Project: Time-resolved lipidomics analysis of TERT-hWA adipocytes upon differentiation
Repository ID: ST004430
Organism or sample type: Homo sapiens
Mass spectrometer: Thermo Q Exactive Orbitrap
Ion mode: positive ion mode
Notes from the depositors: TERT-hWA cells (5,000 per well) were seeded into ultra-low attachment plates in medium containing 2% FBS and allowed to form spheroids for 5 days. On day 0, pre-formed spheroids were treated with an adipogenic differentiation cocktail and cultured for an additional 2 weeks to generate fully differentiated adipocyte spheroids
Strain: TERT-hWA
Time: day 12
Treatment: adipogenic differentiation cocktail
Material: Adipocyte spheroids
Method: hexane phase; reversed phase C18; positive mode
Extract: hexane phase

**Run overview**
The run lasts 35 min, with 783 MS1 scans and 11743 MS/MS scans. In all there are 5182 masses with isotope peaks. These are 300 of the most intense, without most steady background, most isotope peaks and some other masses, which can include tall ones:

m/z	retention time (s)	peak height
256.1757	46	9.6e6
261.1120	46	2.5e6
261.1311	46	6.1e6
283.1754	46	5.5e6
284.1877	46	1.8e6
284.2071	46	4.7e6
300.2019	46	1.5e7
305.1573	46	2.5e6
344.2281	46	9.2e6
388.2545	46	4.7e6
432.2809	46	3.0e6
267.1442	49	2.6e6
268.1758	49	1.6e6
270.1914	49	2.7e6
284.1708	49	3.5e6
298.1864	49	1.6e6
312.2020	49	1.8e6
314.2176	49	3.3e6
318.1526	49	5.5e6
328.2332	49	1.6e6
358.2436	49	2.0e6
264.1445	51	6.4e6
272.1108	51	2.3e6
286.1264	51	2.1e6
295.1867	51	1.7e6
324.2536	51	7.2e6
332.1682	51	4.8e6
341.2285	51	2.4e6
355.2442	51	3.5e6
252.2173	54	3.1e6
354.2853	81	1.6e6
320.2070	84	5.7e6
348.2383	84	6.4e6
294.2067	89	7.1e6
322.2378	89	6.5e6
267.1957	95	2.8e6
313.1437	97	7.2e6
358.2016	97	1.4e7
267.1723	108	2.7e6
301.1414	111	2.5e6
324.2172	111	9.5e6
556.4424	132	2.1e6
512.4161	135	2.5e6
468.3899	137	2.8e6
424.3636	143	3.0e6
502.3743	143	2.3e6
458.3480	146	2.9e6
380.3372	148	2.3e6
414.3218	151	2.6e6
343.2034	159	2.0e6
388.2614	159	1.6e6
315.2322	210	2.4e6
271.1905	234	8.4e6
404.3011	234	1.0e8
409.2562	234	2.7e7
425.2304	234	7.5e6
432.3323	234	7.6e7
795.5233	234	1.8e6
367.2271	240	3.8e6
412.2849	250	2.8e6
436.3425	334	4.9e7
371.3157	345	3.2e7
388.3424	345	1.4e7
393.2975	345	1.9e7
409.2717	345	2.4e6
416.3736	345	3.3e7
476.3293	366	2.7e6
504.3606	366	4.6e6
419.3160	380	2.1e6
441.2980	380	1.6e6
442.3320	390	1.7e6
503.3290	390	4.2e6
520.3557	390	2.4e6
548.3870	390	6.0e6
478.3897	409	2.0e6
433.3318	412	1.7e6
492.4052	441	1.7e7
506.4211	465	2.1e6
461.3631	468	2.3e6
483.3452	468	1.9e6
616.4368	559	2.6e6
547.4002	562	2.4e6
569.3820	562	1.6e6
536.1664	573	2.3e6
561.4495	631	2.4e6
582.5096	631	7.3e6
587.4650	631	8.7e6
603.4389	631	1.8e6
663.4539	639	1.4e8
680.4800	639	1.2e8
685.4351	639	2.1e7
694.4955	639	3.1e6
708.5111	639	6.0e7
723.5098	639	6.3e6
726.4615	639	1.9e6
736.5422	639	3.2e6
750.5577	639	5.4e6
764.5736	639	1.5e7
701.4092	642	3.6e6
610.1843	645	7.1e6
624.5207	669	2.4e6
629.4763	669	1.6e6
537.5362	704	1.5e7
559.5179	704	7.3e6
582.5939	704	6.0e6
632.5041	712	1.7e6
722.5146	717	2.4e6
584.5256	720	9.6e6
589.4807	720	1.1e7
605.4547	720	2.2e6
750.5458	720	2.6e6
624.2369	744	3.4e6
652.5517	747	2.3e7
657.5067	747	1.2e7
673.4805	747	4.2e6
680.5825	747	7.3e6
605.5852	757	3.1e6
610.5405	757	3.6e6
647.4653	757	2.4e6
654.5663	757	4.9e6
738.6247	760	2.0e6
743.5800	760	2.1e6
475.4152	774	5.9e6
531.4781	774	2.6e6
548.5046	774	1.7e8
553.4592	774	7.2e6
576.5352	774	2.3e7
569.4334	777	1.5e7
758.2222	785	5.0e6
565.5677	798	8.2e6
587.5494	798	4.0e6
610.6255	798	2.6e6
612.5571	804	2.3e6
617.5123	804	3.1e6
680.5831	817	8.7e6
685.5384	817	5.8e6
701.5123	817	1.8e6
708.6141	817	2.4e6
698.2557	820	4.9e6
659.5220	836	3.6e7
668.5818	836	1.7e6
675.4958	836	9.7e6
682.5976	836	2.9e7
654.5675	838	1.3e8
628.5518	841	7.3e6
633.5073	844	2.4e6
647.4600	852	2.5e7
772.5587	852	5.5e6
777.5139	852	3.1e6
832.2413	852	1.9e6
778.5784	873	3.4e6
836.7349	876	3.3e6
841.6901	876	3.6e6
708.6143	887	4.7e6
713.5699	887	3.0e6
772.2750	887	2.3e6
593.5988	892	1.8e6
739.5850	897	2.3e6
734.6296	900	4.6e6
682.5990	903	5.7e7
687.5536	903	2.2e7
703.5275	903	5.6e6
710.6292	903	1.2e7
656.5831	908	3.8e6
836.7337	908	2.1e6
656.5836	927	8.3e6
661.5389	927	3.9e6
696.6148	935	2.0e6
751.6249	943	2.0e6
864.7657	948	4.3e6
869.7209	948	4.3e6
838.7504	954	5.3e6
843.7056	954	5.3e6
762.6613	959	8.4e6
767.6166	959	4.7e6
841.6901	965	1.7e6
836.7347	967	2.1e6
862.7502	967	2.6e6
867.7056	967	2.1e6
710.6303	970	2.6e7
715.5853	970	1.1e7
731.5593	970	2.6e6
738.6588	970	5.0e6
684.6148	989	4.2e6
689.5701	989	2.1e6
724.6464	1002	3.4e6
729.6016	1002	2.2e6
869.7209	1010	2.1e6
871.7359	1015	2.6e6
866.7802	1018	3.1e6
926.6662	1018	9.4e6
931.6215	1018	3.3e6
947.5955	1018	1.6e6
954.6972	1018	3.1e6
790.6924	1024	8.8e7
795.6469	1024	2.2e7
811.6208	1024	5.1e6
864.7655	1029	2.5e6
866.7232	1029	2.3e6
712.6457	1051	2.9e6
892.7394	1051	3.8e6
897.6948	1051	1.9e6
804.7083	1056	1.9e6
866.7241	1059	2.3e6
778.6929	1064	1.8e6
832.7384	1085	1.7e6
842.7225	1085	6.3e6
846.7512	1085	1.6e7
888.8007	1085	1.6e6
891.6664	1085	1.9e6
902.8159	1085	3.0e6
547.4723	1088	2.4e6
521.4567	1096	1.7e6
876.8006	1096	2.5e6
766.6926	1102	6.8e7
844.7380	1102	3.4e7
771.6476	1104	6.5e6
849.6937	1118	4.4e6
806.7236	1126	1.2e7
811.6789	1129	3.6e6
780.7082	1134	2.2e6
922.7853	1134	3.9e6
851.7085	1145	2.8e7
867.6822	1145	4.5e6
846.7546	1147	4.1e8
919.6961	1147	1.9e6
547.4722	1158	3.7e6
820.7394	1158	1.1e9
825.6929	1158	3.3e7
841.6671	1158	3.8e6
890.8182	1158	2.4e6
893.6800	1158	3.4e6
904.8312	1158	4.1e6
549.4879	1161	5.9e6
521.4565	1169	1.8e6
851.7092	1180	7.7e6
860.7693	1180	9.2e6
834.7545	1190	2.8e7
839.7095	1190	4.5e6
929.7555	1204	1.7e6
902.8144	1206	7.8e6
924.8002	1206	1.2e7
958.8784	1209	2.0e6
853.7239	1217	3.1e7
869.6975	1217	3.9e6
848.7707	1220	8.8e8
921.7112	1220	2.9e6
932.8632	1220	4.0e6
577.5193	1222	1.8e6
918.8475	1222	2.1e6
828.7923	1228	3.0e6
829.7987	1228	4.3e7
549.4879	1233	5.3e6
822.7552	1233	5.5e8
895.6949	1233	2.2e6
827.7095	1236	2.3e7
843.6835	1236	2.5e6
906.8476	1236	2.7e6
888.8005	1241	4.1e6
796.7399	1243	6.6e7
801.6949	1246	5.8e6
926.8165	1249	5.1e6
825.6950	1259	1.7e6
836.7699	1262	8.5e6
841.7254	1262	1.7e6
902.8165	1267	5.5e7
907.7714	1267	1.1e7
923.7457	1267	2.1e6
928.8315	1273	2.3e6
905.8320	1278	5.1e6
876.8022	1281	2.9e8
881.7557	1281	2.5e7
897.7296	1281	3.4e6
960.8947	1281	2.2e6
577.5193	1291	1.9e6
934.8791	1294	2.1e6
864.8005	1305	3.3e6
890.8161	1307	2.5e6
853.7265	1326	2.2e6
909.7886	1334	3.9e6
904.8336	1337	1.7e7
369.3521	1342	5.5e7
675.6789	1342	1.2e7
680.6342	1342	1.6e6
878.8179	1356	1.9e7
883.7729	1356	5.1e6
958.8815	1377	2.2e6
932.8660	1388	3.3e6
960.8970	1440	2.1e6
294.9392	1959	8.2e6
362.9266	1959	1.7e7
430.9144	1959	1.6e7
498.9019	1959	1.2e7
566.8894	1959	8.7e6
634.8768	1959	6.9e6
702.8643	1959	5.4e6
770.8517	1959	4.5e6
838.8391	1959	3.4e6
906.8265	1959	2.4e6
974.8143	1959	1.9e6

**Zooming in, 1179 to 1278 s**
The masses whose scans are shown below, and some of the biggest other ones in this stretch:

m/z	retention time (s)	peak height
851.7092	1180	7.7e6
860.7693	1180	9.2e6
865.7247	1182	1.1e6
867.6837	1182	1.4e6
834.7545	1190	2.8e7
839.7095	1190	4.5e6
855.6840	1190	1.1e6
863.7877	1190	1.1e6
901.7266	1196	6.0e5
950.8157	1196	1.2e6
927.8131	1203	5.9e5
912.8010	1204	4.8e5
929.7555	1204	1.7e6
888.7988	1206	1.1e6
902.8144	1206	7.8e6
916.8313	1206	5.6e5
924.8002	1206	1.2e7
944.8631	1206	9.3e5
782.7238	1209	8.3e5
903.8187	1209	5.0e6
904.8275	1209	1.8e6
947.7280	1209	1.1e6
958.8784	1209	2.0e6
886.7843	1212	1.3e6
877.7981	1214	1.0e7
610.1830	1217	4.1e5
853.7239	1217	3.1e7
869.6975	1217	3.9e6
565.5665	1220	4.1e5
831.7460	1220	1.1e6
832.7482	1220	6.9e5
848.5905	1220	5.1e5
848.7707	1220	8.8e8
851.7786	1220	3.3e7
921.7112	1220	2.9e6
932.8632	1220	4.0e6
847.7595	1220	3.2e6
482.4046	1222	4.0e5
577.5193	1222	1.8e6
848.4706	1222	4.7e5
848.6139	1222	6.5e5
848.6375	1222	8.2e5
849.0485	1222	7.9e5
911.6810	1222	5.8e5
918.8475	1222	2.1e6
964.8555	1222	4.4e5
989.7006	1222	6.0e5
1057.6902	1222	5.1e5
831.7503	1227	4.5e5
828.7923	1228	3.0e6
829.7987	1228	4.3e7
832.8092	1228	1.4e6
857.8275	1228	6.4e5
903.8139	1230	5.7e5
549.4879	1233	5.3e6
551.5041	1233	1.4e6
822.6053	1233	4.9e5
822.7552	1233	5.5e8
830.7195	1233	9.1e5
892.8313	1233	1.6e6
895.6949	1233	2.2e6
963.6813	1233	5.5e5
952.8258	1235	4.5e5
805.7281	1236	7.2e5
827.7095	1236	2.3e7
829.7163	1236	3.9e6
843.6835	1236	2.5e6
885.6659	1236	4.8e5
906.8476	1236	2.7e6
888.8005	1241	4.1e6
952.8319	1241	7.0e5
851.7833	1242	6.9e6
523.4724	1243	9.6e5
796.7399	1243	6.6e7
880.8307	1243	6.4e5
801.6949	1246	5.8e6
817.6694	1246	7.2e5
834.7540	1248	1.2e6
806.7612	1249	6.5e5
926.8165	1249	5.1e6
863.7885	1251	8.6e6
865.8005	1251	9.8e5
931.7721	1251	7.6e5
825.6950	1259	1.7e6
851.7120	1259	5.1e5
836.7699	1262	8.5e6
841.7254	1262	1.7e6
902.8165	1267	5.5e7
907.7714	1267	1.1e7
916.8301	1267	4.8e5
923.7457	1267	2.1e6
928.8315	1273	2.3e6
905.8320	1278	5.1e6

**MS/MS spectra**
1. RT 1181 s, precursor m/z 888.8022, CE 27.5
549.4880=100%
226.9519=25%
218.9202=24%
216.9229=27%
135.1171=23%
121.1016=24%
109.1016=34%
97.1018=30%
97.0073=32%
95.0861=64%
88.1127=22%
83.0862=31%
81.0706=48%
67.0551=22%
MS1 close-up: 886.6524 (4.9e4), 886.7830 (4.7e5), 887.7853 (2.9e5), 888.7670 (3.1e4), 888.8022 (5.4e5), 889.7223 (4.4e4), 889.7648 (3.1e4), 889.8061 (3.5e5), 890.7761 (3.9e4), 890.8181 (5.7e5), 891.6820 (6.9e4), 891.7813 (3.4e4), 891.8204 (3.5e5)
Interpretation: The ion is C56H106NO6+. Likely class: Glycerolipids.

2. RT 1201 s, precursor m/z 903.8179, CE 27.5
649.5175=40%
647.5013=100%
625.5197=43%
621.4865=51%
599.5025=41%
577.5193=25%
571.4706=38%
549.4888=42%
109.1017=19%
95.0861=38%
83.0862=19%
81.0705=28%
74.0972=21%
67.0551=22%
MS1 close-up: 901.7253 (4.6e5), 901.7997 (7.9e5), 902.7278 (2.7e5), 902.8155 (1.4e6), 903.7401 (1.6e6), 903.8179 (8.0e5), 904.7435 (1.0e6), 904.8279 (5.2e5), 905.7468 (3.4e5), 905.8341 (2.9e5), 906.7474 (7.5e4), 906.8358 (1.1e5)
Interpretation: The ion is C57H108NO6+. What was isolated is the M+1 isotope of that ion. The spectrum may be mixed.

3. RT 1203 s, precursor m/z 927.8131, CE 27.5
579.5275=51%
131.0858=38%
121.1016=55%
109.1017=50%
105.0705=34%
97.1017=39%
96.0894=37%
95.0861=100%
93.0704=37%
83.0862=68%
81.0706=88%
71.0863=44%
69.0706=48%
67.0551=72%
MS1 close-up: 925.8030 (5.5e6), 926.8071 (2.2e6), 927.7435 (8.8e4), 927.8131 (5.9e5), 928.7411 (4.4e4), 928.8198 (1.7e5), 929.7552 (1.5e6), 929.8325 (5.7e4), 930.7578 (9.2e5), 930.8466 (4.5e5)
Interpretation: The ion is C58H107N2O6+. This ion alone may not settle the call.

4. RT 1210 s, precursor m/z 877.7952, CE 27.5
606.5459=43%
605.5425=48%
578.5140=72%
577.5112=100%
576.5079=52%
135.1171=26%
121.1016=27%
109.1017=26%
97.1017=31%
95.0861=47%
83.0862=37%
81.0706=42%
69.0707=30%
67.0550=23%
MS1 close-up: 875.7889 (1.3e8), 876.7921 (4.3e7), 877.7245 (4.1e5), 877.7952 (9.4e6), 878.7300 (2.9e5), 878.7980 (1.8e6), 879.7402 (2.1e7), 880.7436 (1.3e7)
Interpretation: The ion is C54H105N2O6+. This ion alone may not settle the call.

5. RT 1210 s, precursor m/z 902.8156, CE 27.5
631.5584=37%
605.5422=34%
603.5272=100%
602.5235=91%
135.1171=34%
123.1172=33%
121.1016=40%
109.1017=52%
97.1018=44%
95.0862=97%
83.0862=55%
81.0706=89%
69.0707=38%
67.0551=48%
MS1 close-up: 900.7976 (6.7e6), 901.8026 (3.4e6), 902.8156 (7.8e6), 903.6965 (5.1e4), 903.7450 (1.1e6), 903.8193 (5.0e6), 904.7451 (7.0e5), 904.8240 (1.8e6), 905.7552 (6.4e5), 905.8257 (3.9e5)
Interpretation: The ion is C57H108NO6+. Likely class: Glycerolipids.

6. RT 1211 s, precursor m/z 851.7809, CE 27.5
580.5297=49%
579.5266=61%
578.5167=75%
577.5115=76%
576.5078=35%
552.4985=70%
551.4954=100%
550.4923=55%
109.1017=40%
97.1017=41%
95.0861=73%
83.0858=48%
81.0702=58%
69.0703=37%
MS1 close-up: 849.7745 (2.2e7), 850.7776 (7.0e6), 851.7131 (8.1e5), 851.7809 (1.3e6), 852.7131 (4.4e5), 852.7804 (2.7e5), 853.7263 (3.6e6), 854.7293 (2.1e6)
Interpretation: The ion is C52H103N2O6+. This ion alone may not settle the call.

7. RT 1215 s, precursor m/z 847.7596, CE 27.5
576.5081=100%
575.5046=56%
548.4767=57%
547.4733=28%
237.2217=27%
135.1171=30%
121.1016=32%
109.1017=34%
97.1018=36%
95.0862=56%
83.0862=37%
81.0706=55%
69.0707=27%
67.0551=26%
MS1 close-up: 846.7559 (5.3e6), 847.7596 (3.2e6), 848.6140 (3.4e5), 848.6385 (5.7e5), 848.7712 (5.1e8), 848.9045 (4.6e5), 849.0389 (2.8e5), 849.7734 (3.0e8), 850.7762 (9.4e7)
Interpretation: The ion is C53H100NO6+. Likely class: Glycerolipids. What was isolated is the M+1 isotope of that ion.

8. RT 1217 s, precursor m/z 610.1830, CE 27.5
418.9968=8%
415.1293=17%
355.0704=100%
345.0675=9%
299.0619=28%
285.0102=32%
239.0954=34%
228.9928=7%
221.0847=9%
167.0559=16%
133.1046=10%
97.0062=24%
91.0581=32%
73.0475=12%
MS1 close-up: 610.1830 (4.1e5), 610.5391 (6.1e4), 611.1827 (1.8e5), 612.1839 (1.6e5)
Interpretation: Reads as siloxane background ion.

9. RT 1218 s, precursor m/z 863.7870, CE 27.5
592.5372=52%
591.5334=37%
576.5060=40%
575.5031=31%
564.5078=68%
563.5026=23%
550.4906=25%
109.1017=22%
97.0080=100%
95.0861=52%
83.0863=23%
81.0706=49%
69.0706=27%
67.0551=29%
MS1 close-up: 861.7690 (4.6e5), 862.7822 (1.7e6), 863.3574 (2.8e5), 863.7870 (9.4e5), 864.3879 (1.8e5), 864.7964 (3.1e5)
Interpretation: The ion is C54H104NO6+. What was isolated is the M+1 isotope of that ion.

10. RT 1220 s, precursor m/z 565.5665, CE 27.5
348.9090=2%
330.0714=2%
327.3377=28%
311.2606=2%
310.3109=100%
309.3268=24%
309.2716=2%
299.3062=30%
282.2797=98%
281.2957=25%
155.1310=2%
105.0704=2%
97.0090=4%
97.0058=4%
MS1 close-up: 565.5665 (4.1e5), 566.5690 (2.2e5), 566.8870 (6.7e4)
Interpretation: Likely N-[2-(hexadecanoylamino)ethyl]octadecanamide, CCCCCCCCCCCCCCCCCC(=O)NCCNC(=O)CCCCCCCCCCCCCCC or a close isomer (C36H72N2O2, [M+H]+). Likely class: Fatty Acyls.

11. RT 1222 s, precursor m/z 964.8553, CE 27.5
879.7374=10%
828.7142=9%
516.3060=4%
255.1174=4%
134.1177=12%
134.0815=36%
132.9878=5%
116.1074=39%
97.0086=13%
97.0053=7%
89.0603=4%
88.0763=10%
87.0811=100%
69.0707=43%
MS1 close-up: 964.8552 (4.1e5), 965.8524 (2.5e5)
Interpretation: By mass alone: 134.1177 C6H16NO2+, 134.0815 C5H12NO3+, 116.1074 C6H14NO+, 87.0811 C5H11O+, 69.0707 C5H9+. No confident formula. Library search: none.

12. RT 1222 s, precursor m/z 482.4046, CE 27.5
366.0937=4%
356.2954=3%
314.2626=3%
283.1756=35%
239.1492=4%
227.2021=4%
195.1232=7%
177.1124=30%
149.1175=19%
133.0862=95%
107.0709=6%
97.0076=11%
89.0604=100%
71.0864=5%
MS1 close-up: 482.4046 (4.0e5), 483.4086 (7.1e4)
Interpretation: Fragment formulas: 283.1756 C12H27O7+, 149.1175 C7H17O3+. Likely formula C25H52O7 ([M+NH4]+, ion C25H56NO7+). Likely class: Organooxygen compounds.
Chance of each structure for C25H52O7 [M+NH4]+:
- CCCCCCCCCCCCCOCCOCCOCCOCCOCCOCCO: 0.27
- CCCCCCCCCCCC(C)OCCOCCOCCOCCOCCOCCO (in silico): 0.08
- other: 0.65

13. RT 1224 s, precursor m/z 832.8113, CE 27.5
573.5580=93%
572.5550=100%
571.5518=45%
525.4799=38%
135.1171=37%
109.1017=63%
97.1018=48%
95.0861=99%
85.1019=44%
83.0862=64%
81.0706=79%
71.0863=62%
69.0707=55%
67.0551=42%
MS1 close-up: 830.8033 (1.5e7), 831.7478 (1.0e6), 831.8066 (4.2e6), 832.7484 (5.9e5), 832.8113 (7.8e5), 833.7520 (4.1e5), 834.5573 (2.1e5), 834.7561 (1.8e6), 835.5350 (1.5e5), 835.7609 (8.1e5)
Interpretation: By mass alone: 109.1017 C8H13+, 95.0861 C7H11+, 83.0862 C6H11+, 81.0706 C6H9+, 71.0863 C5H11+. No confident formula. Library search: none.

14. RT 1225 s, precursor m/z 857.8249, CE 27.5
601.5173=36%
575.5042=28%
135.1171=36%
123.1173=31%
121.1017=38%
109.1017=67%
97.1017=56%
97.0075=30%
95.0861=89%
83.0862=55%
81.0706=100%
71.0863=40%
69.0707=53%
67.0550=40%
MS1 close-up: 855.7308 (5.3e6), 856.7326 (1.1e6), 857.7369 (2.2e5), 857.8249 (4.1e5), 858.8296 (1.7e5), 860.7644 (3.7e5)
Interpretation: By mass alone: 109.1017 C8H13+, 97.1017 C7H13+, 95.0861 C7H11+, 83.0862 C6H11+, 81.0706 C6H9+. No confident formula. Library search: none.

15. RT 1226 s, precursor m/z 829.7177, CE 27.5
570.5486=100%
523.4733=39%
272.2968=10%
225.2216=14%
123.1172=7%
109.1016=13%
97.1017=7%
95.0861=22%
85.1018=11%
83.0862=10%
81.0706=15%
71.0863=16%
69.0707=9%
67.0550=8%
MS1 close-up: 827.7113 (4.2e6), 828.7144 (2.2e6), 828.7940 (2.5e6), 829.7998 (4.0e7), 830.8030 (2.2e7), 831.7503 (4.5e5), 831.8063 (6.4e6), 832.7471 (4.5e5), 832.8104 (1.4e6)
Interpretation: The ion is C51H96NaO6+. Likely class: Glycerolipids. What was isolated is the M+2 isotope of that ion. The spectrum may be mixed.

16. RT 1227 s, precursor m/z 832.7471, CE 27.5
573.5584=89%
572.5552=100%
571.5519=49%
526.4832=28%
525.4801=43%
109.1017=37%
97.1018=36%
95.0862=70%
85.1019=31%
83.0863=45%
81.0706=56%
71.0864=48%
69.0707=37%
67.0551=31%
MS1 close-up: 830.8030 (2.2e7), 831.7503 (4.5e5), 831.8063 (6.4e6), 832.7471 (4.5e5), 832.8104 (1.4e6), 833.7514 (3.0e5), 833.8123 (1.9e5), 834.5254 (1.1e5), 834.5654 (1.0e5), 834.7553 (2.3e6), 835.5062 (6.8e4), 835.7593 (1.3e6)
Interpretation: Best ion formula, uncertain: C53H99O6+. The spectrum may be mixed.

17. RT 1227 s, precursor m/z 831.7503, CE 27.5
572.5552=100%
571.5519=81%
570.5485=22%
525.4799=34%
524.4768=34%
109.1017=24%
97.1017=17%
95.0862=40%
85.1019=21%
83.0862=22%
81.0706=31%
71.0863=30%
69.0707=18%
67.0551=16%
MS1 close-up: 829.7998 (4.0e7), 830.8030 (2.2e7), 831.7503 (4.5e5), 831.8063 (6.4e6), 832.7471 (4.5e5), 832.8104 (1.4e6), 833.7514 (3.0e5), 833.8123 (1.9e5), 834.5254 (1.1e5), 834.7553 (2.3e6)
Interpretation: By mass alone: 109.1017 C8H13+, 95.0862 C7H11+, 83.0862 C6H11+, 81.0706 C6H9+, 71.0863 C5H11+. No confident formula. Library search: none. The spectrum may be mixed.

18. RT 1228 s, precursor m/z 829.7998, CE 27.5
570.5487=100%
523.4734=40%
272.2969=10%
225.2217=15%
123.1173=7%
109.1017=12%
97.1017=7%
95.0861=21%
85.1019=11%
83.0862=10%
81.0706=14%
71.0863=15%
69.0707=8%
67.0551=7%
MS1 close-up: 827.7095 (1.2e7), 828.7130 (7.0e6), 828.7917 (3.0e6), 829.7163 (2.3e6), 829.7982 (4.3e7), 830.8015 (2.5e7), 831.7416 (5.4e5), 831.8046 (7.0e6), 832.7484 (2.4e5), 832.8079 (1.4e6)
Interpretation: By mass alone: 109.1017 C8H13+, 95.0861 C7H11+, 85.1019 C6H13+, 81.0706 C6H9+, 71.0863 C5H11+. No confident formula. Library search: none.

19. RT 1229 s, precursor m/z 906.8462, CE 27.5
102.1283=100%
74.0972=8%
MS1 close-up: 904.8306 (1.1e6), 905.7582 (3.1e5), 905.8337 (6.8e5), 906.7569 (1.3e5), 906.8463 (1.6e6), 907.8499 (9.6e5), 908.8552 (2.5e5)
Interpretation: Best ion formula, uncertain: C57H112NO6+. A better scan would help confirm this.

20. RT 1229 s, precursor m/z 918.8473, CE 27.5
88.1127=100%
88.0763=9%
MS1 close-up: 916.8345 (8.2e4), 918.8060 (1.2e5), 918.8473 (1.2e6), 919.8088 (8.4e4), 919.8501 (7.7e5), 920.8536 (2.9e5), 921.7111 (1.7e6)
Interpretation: By mass alone: 88.1127 C5H14N+, 88.0763 C4H10NO+. No confident formula. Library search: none.

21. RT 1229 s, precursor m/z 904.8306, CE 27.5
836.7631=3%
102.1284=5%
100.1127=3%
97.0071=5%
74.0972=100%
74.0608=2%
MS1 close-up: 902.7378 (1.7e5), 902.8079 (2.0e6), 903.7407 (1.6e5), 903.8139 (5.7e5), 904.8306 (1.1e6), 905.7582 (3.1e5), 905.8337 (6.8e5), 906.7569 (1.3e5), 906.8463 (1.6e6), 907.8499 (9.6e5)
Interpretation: Best ion formula, uncertain: C57H110NO6+.

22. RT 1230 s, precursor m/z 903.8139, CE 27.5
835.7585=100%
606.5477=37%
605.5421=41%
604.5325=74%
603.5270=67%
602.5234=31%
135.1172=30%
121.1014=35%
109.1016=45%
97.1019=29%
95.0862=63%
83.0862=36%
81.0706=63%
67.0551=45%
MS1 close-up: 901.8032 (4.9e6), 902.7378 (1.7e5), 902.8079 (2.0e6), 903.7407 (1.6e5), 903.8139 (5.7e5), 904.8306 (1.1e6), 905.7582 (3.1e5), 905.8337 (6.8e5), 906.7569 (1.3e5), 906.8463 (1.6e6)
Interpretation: Best ion formula, uncertain: C56H107N2O6+. This ion alone may not settle the call.

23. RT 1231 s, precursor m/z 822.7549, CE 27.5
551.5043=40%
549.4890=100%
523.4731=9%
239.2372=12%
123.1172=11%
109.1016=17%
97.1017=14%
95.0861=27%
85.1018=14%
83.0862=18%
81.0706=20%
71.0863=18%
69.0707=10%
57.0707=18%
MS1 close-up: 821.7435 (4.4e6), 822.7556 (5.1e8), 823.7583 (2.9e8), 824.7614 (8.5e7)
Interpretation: Assigned ions: 551.5043 C35H67O4+, 549.4890 C35H65O4+. Lipid: TG 48:1 (C51H96O6, [M+NH4]+).

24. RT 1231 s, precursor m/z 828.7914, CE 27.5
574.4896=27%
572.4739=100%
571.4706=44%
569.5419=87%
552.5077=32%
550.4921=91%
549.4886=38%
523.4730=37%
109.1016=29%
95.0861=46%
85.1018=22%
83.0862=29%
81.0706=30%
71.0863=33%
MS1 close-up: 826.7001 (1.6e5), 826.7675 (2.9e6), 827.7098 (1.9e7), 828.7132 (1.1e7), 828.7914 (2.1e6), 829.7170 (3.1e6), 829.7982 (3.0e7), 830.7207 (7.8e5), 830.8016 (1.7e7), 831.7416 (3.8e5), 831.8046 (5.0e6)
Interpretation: By mass alone: 109.1016 C8H13+, 95.0861 C7H11+, 83.0862 C6H11+, 81.0706 C6H9+, 71.0863 C5H11+. No confident formula. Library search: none. The spectrum may be mixed.

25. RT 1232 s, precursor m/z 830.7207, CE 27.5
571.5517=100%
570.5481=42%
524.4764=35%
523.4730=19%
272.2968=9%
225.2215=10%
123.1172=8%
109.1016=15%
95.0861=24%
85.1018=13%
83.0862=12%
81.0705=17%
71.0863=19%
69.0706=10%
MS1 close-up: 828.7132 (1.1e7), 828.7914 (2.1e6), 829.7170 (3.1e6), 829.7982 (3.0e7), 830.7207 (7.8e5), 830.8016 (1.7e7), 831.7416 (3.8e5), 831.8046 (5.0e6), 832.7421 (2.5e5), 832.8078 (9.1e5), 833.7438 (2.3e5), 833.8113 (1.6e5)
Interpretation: Best ion formula, uncertain: C52H96NO6+. This spectrum alone may not be enough to confirm it. The spectrum may be mixed.

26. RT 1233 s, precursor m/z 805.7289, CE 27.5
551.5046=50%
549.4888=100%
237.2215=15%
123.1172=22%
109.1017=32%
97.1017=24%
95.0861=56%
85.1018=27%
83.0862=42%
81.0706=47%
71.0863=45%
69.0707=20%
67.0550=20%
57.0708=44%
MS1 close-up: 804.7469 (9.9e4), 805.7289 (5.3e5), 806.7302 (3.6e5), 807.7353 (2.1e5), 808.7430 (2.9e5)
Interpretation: Elutes with scan 23, and the two masses fit one molecule, C51H96O6, as [M+NH4]+ there and [M+H]+ here. The ion is then C51H97O6+.

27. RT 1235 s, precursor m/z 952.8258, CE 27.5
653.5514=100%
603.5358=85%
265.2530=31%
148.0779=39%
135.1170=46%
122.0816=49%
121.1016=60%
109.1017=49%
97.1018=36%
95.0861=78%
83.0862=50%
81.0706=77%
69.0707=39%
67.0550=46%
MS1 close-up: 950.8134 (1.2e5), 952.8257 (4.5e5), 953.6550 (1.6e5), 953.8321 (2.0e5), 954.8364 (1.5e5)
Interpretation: Best ion formula, uncertain: C61H108NO6+. What was isolated is the M+2 isotope of that ion.

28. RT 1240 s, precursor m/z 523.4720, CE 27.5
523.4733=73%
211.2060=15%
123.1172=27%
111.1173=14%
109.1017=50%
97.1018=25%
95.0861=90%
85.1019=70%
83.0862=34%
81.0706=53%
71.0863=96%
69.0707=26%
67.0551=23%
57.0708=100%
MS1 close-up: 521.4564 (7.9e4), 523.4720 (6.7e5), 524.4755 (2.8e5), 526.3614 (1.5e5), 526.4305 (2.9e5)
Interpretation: The ion is C33H63O4+. Likely class: Glycerolipids.

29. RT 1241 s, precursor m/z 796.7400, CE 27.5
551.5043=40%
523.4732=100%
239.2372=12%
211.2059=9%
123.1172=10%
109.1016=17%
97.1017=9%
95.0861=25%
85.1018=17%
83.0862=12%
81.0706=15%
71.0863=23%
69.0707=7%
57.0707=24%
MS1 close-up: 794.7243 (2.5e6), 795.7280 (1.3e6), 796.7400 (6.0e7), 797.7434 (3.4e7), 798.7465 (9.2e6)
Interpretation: Level 3: TG 46:0 | C49H94O6 | [M+NH4]+. Only the total of carbons and double bonds is known.

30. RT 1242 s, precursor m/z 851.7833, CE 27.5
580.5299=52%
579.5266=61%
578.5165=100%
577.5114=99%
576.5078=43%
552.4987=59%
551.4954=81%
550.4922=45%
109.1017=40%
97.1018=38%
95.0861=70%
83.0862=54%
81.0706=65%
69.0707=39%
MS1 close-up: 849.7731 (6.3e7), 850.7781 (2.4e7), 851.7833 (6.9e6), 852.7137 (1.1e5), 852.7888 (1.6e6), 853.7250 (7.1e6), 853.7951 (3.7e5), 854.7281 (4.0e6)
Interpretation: The ion is C52H103N2O6+. This ion alone may not settle the call.

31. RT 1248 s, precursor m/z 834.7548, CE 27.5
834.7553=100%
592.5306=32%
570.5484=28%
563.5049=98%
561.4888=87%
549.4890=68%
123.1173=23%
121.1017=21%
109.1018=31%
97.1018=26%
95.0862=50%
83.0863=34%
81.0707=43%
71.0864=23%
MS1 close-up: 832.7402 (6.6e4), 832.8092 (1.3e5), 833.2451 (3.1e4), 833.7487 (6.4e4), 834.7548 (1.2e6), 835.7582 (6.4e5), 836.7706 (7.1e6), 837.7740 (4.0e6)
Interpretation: The ion is C52H100NO6+. Likely class: Glycerolipids.

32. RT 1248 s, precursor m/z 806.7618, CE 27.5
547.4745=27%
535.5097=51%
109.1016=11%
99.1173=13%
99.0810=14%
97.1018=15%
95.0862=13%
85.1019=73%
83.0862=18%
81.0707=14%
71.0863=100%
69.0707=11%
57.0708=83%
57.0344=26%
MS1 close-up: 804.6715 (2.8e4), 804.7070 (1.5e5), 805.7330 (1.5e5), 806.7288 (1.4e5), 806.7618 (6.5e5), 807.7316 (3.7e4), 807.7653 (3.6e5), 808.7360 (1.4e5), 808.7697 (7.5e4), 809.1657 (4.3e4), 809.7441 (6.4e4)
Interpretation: Likely formula C51H96O5 ([M+NH4]+, ion C51H100NO5+). Likely class: Glycerolipids.

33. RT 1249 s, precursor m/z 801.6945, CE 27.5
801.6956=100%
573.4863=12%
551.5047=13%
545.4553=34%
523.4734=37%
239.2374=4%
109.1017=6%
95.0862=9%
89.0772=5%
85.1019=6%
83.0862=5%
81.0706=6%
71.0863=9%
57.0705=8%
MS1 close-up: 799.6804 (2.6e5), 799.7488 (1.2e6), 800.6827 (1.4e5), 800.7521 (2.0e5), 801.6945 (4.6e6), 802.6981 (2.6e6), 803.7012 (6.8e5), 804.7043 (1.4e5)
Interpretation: Comes out with scan 29, and together they fit one molecule, C49H94O6, as [M+NH4]+ there and [M+Na]+ here. The ion is then C49H94NaO6+.

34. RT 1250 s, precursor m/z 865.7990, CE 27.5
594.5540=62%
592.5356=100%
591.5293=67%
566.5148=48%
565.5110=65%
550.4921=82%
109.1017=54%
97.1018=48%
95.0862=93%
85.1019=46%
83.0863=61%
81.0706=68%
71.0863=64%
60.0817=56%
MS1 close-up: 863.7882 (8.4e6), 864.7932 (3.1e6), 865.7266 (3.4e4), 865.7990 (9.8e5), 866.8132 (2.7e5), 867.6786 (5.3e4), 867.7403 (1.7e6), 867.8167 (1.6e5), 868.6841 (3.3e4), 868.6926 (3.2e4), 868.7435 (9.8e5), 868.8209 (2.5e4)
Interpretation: The ion is C53H105N2O6+. This ion alone may not settle the call.

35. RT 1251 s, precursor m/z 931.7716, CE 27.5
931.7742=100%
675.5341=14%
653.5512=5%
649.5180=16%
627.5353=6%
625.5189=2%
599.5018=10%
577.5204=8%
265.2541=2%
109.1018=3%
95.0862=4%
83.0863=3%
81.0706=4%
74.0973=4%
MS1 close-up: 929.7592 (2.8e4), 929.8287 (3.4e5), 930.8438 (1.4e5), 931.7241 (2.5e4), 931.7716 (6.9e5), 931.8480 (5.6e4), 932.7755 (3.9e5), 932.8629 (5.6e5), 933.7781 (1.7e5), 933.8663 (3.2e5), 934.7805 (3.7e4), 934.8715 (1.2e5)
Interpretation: Likely formula C59H104O6 ([M+Na]+, ion C59H104NaO6+). Likely class: Glycerolipids.

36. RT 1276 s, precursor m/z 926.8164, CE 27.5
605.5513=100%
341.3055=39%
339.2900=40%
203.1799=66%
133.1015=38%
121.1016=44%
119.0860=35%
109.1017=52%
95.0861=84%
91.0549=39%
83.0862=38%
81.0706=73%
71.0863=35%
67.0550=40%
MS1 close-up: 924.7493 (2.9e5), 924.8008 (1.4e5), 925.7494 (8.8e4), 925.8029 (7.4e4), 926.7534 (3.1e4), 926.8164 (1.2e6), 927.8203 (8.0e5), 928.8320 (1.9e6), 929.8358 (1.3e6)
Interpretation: This mass peaks at the same time as that of scan 35, and together they fit one molecule, C59H104O6, as [M+Na]+ there and [M+NH4]+ here. The ion is then C59H108NO6+.

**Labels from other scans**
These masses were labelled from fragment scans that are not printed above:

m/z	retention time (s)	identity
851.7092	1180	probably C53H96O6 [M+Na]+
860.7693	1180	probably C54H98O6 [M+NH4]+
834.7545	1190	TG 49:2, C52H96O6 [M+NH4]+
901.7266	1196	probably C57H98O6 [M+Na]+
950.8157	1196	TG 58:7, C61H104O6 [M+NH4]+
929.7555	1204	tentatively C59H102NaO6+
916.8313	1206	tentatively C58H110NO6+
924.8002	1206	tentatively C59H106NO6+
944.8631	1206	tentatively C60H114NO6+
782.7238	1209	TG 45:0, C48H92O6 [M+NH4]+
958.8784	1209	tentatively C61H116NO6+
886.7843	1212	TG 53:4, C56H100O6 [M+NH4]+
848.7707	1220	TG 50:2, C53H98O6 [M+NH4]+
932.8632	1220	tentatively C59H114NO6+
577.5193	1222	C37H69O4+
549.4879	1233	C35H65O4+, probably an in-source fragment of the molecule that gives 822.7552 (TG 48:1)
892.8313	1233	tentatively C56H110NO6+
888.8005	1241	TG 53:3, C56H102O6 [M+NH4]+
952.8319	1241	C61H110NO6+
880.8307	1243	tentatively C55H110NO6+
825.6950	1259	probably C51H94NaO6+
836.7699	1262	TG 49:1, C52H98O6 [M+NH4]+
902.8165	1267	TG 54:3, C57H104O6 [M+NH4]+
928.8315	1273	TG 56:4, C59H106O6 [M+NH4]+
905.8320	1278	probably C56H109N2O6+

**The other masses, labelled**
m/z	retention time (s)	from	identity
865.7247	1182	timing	probably [M+Na]+ of the molecule that gives 860.7693 (C54H98O6)
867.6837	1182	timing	probably [M+K]+ of the molecule that gives 851.7092 (C53H96O6)
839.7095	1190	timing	probably [M+Na]+ of the molecule that gives 834.7545 (TG 49:2)
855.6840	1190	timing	probably [M+K]+ of the molecule that gives 834.7545 (TG 49:2)
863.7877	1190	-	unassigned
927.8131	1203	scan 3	probably C58H107N2O6+
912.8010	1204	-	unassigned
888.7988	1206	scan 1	C56H106NO6+
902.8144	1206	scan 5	C57H108NO6+
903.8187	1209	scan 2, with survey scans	probably an isotope peak of 902.8144
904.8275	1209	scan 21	tentatively C57H110NO6+
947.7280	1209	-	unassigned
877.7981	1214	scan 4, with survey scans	probably an isotope peak of 874.7855, and not the ion that its scan alone suggests
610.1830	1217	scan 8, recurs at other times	probably a siloxane background ion (perhaps background, or a peak's tail)
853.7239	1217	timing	probably [M+Na]+ of the molecule that gives 848.7707 (TG 50:2)
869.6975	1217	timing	probably [M+K]+ of the molecule that gives 848.7707 (TG 50:2)
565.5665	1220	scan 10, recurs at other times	likely N-[2-(hexadecanoylamino)ethyl]octadecanamide or an isomer, C36H72N2O2 [M+H]+, usually a lab contaminant (perhaps background, or a peak's tail)
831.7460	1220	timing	probably [M+H]+ of the molecule that gives 848.7707 (TG 50:2)
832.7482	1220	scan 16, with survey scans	probably an isotope peak of 831.7460
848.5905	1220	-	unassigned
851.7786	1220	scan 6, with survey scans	probably an isotope peak of 848.7707, and not the ion that its scan alone suggests
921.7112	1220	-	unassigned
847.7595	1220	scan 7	perhaps an isotope peak of C53H100NO6+
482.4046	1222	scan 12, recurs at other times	probably C25H52O7 [M+NH4]+ (perhaps background, or a peak's tail)
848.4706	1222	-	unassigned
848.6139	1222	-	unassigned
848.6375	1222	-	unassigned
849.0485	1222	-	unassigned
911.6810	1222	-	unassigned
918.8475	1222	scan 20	unassigned
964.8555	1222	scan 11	unassigned
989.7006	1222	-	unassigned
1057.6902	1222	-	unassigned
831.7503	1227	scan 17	unassigned
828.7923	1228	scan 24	unassigned
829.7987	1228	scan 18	unassigned
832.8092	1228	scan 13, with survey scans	probably an isotope peak of 829.7987
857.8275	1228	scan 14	unassigned
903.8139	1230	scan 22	tentatively C56H107N2O6+
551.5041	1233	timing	probably an in-source fragment of the molecule that gives 822.7552 (TG 48:1)
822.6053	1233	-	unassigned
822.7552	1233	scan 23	TG 48:1, C51H96O6 [M+NH4]+
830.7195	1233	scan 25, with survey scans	probably an isotope peak of 827.7095, and not the ion that its scan alone suggests
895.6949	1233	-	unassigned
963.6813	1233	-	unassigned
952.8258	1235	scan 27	perhaps an isotope peak of C61H108NO6+
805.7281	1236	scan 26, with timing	probably [M+H]+ of the molecule that gives 822.7552 (TG 48:1)
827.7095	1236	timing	probably [M+Na]+ of the molecule that gives 822.7552 (TG 48:1)
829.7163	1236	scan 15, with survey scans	probably an isotope peak of 827.7095
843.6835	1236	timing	probably [M+K]+ of the molecule that gives 822.7552 (TG 48:1)
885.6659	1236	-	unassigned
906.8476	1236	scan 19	tentatively C57H112NO6+
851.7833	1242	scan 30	probably C52H103N2O6+
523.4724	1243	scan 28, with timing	C33H63O4+, probably an in-source fragment of the molecule that gives 796.7399 (TG 46:0)
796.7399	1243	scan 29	TG 46:0, C49H94O6 [M+NH4]+
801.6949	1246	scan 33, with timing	probably [M+Na]+ of the molecule that gives 796.7399 (TG 46:0)
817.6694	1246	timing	probably [M+K]+ of the molecule that gives 796.7399 (TG 46:0)
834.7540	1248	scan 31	C52H100NO6+
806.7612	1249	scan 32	probably C51H96O5 [M+NH4]+
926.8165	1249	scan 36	probably C59H104O6 [M+NH4]+
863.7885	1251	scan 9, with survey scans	probably an isotope peak of 862.7852
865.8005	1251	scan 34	probably C53H105N2O6+
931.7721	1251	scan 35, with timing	probably [M+Na]+ of the molecule that gives 926.8165 (C59H104O6)
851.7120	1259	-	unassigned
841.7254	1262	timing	probably [M+Na]+ of the molecule that gives 836.7699 (TG 49:1)
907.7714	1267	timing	probably [M+Na]+ of the molecule that gives 902.8165 (TG 54:3)
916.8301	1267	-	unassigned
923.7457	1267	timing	probably [M+K]+ of the molecule that gives 902.8165 (TG 54:3)

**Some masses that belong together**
- At 1180 s, 2 masses probably come from one molecule, C54H98O6: 860.7693 [M+NH4]+ and 865.7247 [M+Na]+.
- At 1180 s, 2 masses probably come from one molecule, C53H96O6: 851.7092 [M+Na]+ and 867.6837 [M+K]+.
- At 1190 s, 3 masses probably come from one molecule, TG 49:2 (C52H96O6): 834.7545 [M+NH4]+, 839.7095 [M+Na]+ and 855.6840 [M+K]+.
- At 1220 s, 4 masses probably come from one molecule, TG 50:2 (C53H98O6): 848.7707 [M+NH4]+, 831.7460 [M+H]+, 853.7239 [M+Na]+ and 869.6975 [M+K]+.
- At 1233 s, 6 masses probably come from one molecule, TG 48:1 (C51H96O6): 822.7552 [M+NH4]+, 805.7281 [M+H]+, 827.7095 [M+Na]+, 843.6835 [M+K]+, 549.4879 fragment and 551.5041 fragment.
- At 1243 s, 4 masses probably come from one molecule, TG 46:0 (C49H94O6): 796.7399 [M+NH4]+, 801.6949 [M+Na]+, 817.6694 [M+K]+ and 523.4724 fragment.
- At 1249 s, 2 masses probably come from one molecule, C59H104O6: 926.8165 [M+NH4]+ and 931.7721 [M+Na]+.
- At 1262 s, 2 masses probably come from one molecule, TG 49:1 (C52H98O6): 836.7699 [M+NH4]+ and 841.7254 [M+Na]+.
- At 1267 s, 3 masses probably come from one molecule, TG 54:3 (C57H104O6): 902.8165 [M+NH4]+, 907.7714 [M+Na]+ and 923.7457 [M+K]+.